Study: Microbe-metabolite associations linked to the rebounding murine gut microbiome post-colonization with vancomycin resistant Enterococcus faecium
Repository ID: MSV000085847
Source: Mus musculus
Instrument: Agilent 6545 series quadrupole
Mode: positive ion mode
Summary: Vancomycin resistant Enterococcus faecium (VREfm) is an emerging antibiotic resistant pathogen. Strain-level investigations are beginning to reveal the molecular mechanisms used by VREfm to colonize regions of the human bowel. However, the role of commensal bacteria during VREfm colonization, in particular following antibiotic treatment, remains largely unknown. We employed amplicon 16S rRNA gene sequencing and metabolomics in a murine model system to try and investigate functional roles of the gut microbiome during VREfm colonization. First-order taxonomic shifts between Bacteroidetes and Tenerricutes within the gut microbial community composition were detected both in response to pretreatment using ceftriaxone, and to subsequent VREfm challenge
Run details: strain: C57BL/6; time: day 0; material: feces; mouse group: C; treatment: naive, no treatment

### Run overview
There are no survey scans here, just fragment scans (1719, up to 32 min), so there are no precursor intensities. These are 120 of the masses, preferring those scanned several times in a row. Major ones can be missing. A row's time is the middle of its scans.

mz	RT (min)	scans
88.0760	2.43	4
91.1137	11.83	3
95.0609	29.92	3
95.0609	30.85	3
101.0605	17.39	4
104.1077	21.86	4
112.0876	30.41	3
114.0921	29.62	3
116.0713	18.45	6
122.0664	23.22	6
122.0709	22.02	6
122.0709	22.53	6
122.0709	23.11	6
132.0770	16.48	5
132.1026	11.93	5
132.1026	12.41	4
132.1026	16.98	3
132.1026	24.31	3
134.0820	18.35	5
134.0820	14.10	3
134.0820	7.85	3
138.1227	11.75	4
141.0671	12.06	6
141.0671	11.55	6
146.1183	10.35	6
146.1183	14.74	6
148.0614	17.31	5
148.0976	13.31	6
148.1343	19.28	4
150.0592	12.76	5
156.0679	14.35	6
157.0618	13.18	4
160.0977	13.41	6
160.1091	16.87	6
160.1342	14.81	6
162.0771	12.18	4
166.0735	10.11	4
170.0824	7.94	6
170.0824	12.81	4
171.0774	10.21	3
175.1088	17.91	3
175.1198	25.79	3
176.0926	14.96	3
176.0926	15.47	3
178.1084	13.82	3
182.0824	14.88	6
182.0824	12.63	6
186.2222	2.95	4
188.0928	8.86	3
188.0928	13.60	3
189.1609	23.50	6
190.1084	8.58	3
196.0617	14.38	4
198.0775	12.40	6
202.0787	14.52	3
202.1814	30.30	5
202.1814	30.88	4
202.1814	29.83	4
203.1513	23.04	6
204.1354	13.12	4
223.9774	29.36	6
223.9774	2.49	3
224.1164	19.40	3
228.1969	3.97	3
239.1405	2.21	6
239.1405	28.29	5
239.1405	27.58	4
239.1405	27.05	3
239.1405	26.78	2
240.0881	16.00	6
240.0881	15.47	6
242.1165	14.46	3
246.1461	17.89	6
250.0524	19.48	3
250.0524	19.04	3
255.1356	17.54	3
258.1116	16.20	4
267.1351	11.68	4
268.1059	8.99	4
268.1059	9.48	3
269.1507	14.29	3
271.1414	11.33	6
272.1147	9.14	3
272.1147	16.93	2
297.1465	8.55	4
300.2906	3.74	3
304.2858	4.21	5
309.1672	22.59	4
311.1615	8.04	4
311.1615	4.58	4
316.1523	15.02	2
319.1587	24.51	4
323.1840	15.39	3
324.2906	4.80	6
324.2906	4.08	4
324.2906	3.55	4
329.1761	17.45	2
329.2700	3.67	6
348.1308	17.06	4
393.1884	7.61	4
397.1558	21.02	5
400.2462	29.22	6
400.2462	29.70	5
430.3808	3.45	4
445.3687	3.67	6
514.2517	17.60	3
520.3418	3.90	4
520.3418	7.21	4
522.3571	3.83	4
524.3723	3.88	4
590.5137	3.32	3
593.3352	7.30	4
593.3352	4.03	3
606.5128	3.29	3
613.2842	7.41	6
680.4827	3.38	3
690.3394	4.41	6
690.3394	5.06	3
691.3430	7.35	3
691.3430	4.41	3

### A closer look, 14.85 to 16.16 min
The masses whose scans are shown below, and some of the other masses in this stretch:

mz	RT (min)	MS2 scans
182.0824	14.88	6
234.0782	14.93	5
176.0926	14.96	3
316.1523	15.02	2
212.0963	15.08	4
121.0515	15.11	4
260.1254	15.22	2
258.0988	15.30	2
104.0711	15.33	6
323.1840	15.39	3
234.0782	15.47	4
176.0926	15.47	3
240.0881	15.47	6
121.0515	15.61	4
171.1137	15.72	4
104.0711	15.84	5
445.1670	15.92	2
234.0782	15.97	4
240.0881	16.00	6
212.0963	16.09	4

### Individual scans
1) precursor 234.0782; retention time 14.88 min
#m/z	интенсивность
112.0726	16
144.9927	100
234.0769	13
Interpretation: Likely formula C7H17NO4S ([M+Na]+, ion C7H17NNaO4S+). Estimated probability 0.85.
Candidates for C7H17NO4S [M+Na]+, with the chance of each: C[N+](C)(CCO)CCCS(=O)(=O)[O-] 49%; other 51%
Peak assignments: m/z 112.0726 C4H11NNaO+; m/z 144.9927 C3H6NaO3S+; m/z 234.0769 C7H17NNaO4S+ (precursor)

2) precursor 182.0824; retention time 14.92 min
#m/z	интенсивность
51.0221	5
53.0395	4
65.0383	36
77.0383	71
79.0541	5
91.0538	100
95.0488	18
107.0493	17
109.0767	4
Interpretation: Ion formula C9H12NO3+; adduct and structure open. Estimated probability 1.00.
Peak assignments: m/z 51.0221 C4H3+; m/z 65.0383 C5H5+; m/z 77.0383 C6H5+; m/z 79.0541 C6H7+; m/z 91.0538 C7H7+; m/z 95.0488 C6H7O+; m/z 107.0493 C7H7O+

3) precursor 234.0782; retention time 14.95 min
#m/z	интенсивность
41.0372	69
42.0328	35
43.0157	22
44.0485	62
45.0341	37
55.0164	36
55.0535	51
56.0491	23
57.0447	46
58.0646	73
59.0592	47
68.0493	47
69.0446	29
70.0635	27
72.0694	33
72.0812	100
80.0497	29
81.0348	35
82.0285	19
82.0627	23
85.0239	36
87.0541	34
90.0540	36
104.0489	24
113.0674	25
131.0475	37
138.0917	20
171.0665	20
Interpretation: Ion formula C7H17NNaO4S+; adduct and structure open. Another ion of the same compound would help confirm this.

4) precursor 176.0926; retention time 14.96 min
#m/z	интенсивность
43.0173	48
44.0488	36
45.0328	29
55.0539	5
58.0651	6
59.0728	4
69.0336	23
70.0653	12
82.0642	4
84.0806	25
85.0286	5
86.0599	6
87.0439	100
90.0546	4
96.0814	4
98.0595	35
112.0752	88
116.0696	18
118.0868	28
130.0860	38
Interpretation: Likely formula C7H13NO4 ([M+H]+, ion C7H14NO4+). Estimated probability 0.97.
Candidates for C7H13NO4 [M+H]+, with the chance of each: 4-(1-carboxyethylamino)butanoic acid, CC(NCCCC(=O)O)C(=O)O 11%; other 89%
Peak assignments: m/z 43.0173 C2H3O+; m/z 44.0488 C2H6N+; m/z 45.0328 C2H5O+; m/z 55.0539 C4H7+; m/z 58.0651 C3H8N+; m/z 69.0336 C4H5O+; m/z 70.0653 C4H8N+; m/z 82.0642 C5H8N+; m/z 84.0806 C5H10N+; m/z 85.0286 C4H5O2+; m/z 86.0599 C4H8NO+; m/z 87.0439 C4H7O2+; m/z 90.0546 C3H8NO2+; m/z 96.0814 C6H10N+; m/z 98.0595 C5H8NO+; m/z 112.0752 C6H10NO+; m/z 116.0696 C5H10NO2+; m/z 118.0868 C5H12NO2+; m/z 130.0860 C6H12NO2+

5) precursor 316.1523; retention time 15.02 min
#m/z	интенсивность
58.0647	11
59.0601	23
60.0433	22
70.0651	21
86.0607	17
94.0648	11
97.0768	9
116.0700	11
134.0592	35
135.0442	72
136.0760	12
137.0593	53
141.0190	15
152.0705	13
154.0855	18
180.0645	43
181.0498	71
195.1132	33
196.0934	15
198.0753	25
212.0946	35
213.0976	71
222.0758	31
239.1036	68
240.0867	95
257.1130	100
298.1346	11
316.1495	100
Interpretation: Best ion formula, uncertain: C13H22N3O6+. Estimated probability 0.54.
Candidates, with the chance of each: CC(=O)NC1C(O)C=C(C(=O)O)OC1C(N=C(C)N)C(C)O as [M+H]+ 11%; CC(=O)NC1C(O)CC(O)(C(=O)O)OC1C(N=C(C)N)C(C)O as [M+H-H2O]+ 5%; CC(=O)NC1C(CC(=N)N)C=C(C(=O)O)OC1CC(O)CO as [M+H]+ 4%; other 80%
Peak assignments: m/z 58.0647 C3H8N+; m/z 59.0601 C2H7N2+; m/z 60.0433 C2H6NO+; m/z 70.0651 C4H8N+; m/z 86.0607 C4H8NO+; m/z 94.0648 C6H8N+; m/z 97.0768 C5H9N2+; m/z 116.0700 C5H10NO2+; m/z 134.0592 C8H8NO+; m/z 135.0442 C8H7O2+; m/z 136.0760 C8H10NO+; m/z 137.0593 C8H9O2+; m/z 141.0190 C6H5O4+; m/z 152.0705 C8H10NO2+; m/z 154.0855 C8H12NO2+; m/z 180.0645 C9H10NO3+; m/z 181.0498 C9H9O4+; m/z 195.1132 C10H15N2O2+; m/z 196.0934 C5H14N3O5+; m/z 198.0753 C9H12NO4+; m/z 222.0758 C11H12NO4+; m/z 240.0867 C11H14NO5+; m/z 257.1130 C11H17N2O5+; m/z 316.1495 C13H22N3O6+ (precursor)

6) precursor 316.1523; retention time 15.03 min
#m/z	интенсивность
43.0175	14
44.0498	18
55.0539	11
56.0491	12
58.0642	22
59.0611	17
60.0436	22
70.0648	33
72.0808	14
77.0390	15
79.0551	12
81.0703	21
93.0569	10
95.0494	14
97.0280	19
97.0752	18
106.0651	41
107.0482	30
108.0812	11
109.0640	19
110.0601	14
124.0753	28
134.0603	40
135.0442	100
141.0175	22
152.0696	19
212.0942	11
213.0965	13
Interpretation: Fragments with one fitting formula: 124.0753 C7H10NO+, 110.0601 C6H8NO+, 106.0651 C7H8N+, 97.0280 C5H5O2+, 95.0494 C6H7O+, 72.0808 C4H10N+, 70.0648 C4H8N+, 56.0491 C3H6N+, 55.0539 C4H7+, 44.0498 C2H6N+, 43.0175 C2H3O+.

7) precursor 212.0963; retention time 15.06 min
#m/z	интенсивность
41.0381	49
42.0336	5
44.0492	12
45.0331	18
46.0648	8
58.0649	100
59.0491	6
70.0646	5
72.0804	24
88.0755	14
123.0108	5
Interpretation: [M]+ of C7H18NO4S, probably C[N+](C)(CCO)CCCS(=O)(=O)[O-]. Estimated probability 0.81.
Candidates for C7H17NO4S [M]+, with the chance of each: C[N+](C)(CCO)CCCS(=O)(=O)[O-] 81%; other 19%
Peak assignments: m/z 41.0381 C3H5+; m/z 42.0336 C2H4N+; m/z 44.0492 C2H6N+; m/z 45.0331 C2H5O+; m/z 46.0648 C2H8N+; m/z 58.0649 C3H8N+ dimethyliminium; m/z 59.0491 C3H7O+; m/z 70.0646 C4H8N+; m/z 72.0804 C4H10N+; m/z 88.0755 C4H10NO+; m/z 123.0108 C3H7O3S+

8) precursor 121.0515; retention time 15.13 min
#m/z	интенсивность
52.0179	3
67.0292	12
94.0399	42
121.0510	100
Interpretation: [M+H]+ of C5H4N4, probably Purine, c1ncc2nc[nH]c2n1. Estimated probability 0.86.
Candidates for C5H4N4 [M+H]+, with the chance of each: Purine, c1ncc2nc[nH]c2n1 86%; other 14%
Peak assignments: m/z 52.0179 C3H2N+; m/z 67.0292 C3H3N2+; m/z 94.0399 C4H4N3+; m/z 121.0510 C5H5N4+ (precursor)

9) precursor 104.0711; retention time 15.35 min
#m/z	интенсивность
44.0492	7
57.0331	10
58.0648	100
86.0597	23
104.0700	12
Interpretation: Tentatively 3-aminoisobutanoic acid, CC(CN)C(=O)O or a related isomer (C4H9NO2, [M+H]+). Estimated probability 0.58.
Candidates for C4H9NO2 [M+H]+, with the chance of each: 3-aminoisobutanoic acid, CC(CN)C(=O)O 35%; other 65%
Peak assignments: m/z 44.0492 C2H6N+; m/z 57.0331 C3H5O+; m/z 58.0648 C3H8N+; m/z 86.0597 C4H8NO+; m/z 104.0700 C4H10NO2+ (precursor)

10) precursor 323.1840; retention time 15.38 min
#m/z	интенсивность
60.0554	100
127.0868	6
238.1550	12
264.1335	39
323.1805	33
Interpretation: Ranked ion formulas (unconfirmed): C14H23N6O3+ 0.10. Fragments with one fitting formula: 127.0868 C6H11N2O+.

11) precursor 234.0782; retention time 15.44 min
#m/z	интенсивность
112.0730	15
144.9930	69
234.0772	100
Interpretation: Likely formula C7H17NO4S ([M+Na]+, ion C7H17NNaO4S+). Estimated probability 0.99. Class: Organic sulfonic acids and derivatives.
Candidates for C7H17NO4S [M+Na]+, with the chance of each: C[N+](C)(CCO)CCCS(=O)(=O)[O-] 54%; other 46%
Peak assignments: m/z 112.0730 C4H11NNaO+; m/z 144.9930 C3H6NaO3S+; m/z 234.0772 C7H17NNaO4S+ (precursor)

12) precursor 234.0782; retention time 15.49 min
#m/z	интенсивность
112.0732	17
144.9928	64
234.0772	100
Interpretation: Likely formula C7H17NO4S ([M+Na]+, ion C7H17NNaO4S+). Estimated probability 0.99.
Candidates for C7H17NO4S [M+Na]+, with the chance of each: C[N+](C)(CCO)CCCS(=O)(=O)[O-] 54%; other 46%
Peak assignments: m/z 112.0732 C4H11NNaO+; m/z 144.9928 C3H6NaO3S+; m/z 234.0772 C7H17NNaO4S+ (precursor)

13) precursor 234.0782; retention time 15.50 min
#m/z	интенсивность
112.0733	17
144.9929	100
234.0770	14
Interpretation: Likely formula C7H17NO4S ([M+Na]+, ion C7H17NNaO4S+). Estimated probability 0.87.
Candidates for C7H17NO4S [M+Na]+, with the chance of each: C[N+](C)(CCO)CCCS(=O)(=O)[O-] 50%; other 50%
Peak assignments: m/z 112.0733 C4H11NNaO+; m/z 144.9929 C3H6NaO3S+; m/z 234.0770 C7H17NNaO4S+ (precursor)

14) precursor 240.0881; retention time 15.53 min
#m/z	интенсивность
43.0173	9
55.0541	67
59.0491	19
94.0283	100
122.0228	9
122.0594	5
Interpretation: Likely formula C11H13NO5 ([M+H]+, ion C11H14NO5+). Estimated probability 0.99. Class: Pyridines and derivatives.
Peak assignments: m/z 43.0173 C2H3O+; m/z 55.0541 C4H7+; m/z 59.0491 C3H7O+; m/z 94.0283 C5H4NO+; m/z 122.0228 C6H4NO2+; m/z 122.0594 C7H8NO+

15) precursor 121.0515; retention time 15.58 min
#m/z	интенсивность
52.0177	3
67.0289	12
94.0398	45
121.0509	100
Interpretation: [M+H]+ of C5H4N4, probably Purine, c1ncc2nc[nH]c2n1. Estimated probability 0.86.
Candidates for C5H4N4 [M+H]+, with the chance of each: Purine, c1ncc2nc[nH]c2n1 86%; other 14%
Peak assignments: m/z 52.0177 C3H2N+; m/z 67.0289 C3H3N2+; m/z 94.0398 C4H4N3+; m/z 121.0509 C5H5N4+ (precursor)

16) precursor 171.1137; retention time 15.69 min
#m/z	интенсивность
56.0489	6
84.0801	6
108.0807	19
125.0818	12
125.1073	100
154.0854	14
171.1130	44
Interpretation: Likely formula C8H14N2O2 ([M+H]+, ion C8H15N2O2+). Estimated probability 0.89.
Peak assignments: m/z 56.0489 C3H6N+; m/z 84.0801 C5H10N+; m/z 108.0807 C7H10N+; m/z 125.1073 C7H13N2+; m/z 154.0854 C8H12NO2+; m/z 171.1130 C8H15N2O2+ (precursor)

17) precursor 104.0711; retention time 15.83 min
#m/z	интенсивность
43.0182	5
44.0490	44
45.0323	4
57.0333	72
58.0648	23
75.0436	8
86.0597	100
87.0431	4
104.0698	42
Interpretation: Tentatively 3-aminoisobutanoic acid, CC(CN)C(=O)O or a related isomer (C4H9NO2, [M+H]+). Estimated probability 0.67.
Candidates for C4H9NO2 [M+H]+, with the chance of each: 3-aminoisobutanoic acid, CC(CN)C(=O)O 38%; other 62%
Peak assignments: m/z 43.0182 C2H3O+; m/z 44.0490 C2H6N+; m/z 57.0333 C3H5O+; m/z 58.0648 C3H8N+; m/z 75.0436 C3H7O2+; m/z 86.0597 C4H8NO+; m/z 87.0431 C4H7O2+; m/z 104.0698 C4H10NO2+ (precursor)

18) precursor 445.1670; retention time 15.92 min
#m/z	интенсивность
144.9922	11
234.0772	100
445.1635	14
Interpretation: Best ion formula, uncertain: C14H34N2NaO8S2+. Another ion of the same compound would help confirm this. Estimated probability 0.80.
Peak assignments: m/z 234.0772 C7H17NNaO4S+; m/z 445.1635 C14H34N2NaO8S2+ (precursor)

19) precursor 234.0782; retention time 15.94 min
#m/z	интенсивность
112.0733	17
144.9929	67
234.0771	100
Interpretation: Likely formula C7H17NO4S ([M+Na]+, ion C7H17NNaO4S+). Estimated probability 0.99.
Candidates for C7H17NO4S [M+Na]+, with the chance of each: C[N+](C)(CCO)CCCS(=O)(=O)[O-] 54%; other 46%
Peak assignments: m/z 112.0733 C4H11NNaO+; m/z 144.9929 C3H6NaO3S+; m/z 234.0771 C7H17NNaO4S+ (precursor)

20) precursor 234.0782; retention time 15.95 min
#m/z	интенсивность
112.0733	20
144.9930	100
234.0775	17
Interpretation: Likely formula C7H17NO4S ([M+Na]+, ion C7H17NNaO4S+). Estimated probability 0.87.
Candidates for C7H17NO4S [M+Na]+, with the chance of each: C[N+](C)(CCO)CCCS(=O)(=O)[O-] 51%; other 49%
Peak assignments: m/z 112.0733 C4H11NNaO+; m/z 144.9930 C3H6NaO3S+; m/z 234.0775 C7H17NNaO4S+ (precursor)

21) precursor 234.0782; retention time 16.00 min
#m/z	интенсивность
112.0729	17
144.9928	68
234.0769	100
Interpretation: Likely formula C7H17NO4S ([M+Na]+, ion C7H17NNaO4S+). Estimated probability 0.99. Class: Organic sulfonic acids and derivatives.
Candidates for C7H17NO4S [M+Na]+, with the chance of each: C[N+](C)(CCO)CCCS(=O)(=O)[O-] 54%; other 46%
Peak assignments: m/z 112.0729 C4H11NNaO+; m/z 144.9928 C3H6NaO3S+; m/z 234.0769 C7H17NNaO4S+ (precursor)

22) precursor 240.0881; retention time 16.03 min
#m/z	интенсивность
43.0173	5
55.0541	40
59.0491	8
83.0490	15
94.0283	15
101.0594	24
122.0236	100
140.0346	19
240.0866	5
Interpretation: Likely formula C11H13NO5 ([M+H]+, ion C11H14NO5+). Estimated probability 0.82.
Peak assignments: m/z 43.0173 C2H3O+; m/z 55.0541 C4H7+; m/z 59.0491 C3H7O+; m/z 83.0490 C5H7O+; m/z 94.0283 C5H4NO+; m/z 101.0594 C5H9O2+; m/z 122.0236 C6H4NO2+; m/z 140.0346 C6H6NO3+; m/z 240.0866 C11H14NO5+ (precursor)

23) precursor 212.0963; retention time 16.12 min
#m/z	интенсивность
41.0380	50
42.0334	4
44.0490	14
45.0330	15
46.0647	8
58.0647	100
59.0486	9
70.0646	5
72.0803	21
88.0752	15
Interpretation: [M]+ of C7H18NO4S, probably C[N+](C)(CCO)CCCS(=O)(=O)[O-]. Estimated probability 0.81.
Candidates for C7H17NO4S [M]+, with the chance of each: C[N+](C)(CCO)CCCS(=O)(=O)[O-] 81%; other 19%
Peak assignments: m/z 41.0380 C3H5+; m/z 42.0334 C2H4N+; m/z 44.0490 C2H6N+; m/z 45.0330 C2H5O+; m/z 46.0647 C2H8N+; m/z 58.0647 C3H8N+ dimethyliminium; m/z 59.0486 C3H7O+; m/z 70.0646 C4H8N+; m/z 72.0803 C4H10N+; m/z 88.0752 C4H10NO+

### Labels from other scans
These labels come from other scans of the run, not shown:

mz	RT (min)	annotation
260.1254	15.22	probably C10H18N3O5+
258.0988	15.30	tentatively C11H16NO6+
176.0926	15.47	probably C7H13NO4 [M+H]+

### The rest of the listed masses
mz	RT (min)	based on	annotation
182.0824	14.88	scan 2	C9H12NO3+
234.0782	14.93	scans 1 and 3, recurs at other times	probably C7H17NO4S [M+Na]+ (perhaps background, or a peak's tail)
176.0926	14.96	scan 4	probably C7H13NO4 [M+H]+
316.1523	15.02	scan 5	tentatively C13H22N3O6+
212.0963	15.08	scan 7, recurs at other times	likely C[N+](C)(CCO)CCCS(=O)(=O)[O-], C7H18NO4S [M]+, usually a lab contaminant (perhaps background, or a peak's tail)
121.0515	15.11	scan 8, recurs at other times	likely Purine, C5H4N4 [M+H]+ (perhaps background, or a peak's tail)
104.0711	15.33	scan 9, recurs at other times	tentatively 3-aminoisobutanoic acid or an isomer, C4H9NO2 [M+H]+ (perhaps background, or a peak's tail)
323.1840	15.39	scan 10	no label
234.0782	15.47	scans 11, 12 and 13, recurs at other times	probably C7H17NO4S [M+Na]+ (perhaps background, or a peak's tail)
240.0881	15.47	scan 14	probably C11H13NO5 [M+H]+
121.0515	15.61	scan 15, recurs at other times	likely Purine, C5H4N4 [M+H]+ (perhaps background, or a peak's tail)
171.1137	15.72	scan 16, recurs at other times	probably C8H14N2O2 [M+H]+ (perhaps background, or a peak's tail)
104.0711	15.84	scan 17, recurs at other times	tentatively 3-aminoisobutanoic acid or an isomer, C4H9NO2 [M+H]+ (perhaps background, or a peak's tail)
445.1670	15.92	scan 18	tentatively C14H34N2NaO8S2+
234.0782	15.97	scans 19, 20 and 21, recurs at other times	probably C7H17NO4S [M+Na]+ (perhaps background, or a peak's tail)
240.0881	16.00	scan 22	probably C11H13NO5 [M+H]+
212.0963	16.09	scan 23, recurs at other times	likely C[N+](C)(CCO)CCCS(=O)(=O)[O-], C7H18NO4S [M]+, usually a lab contaminant (perhaps background, or a peak's tail)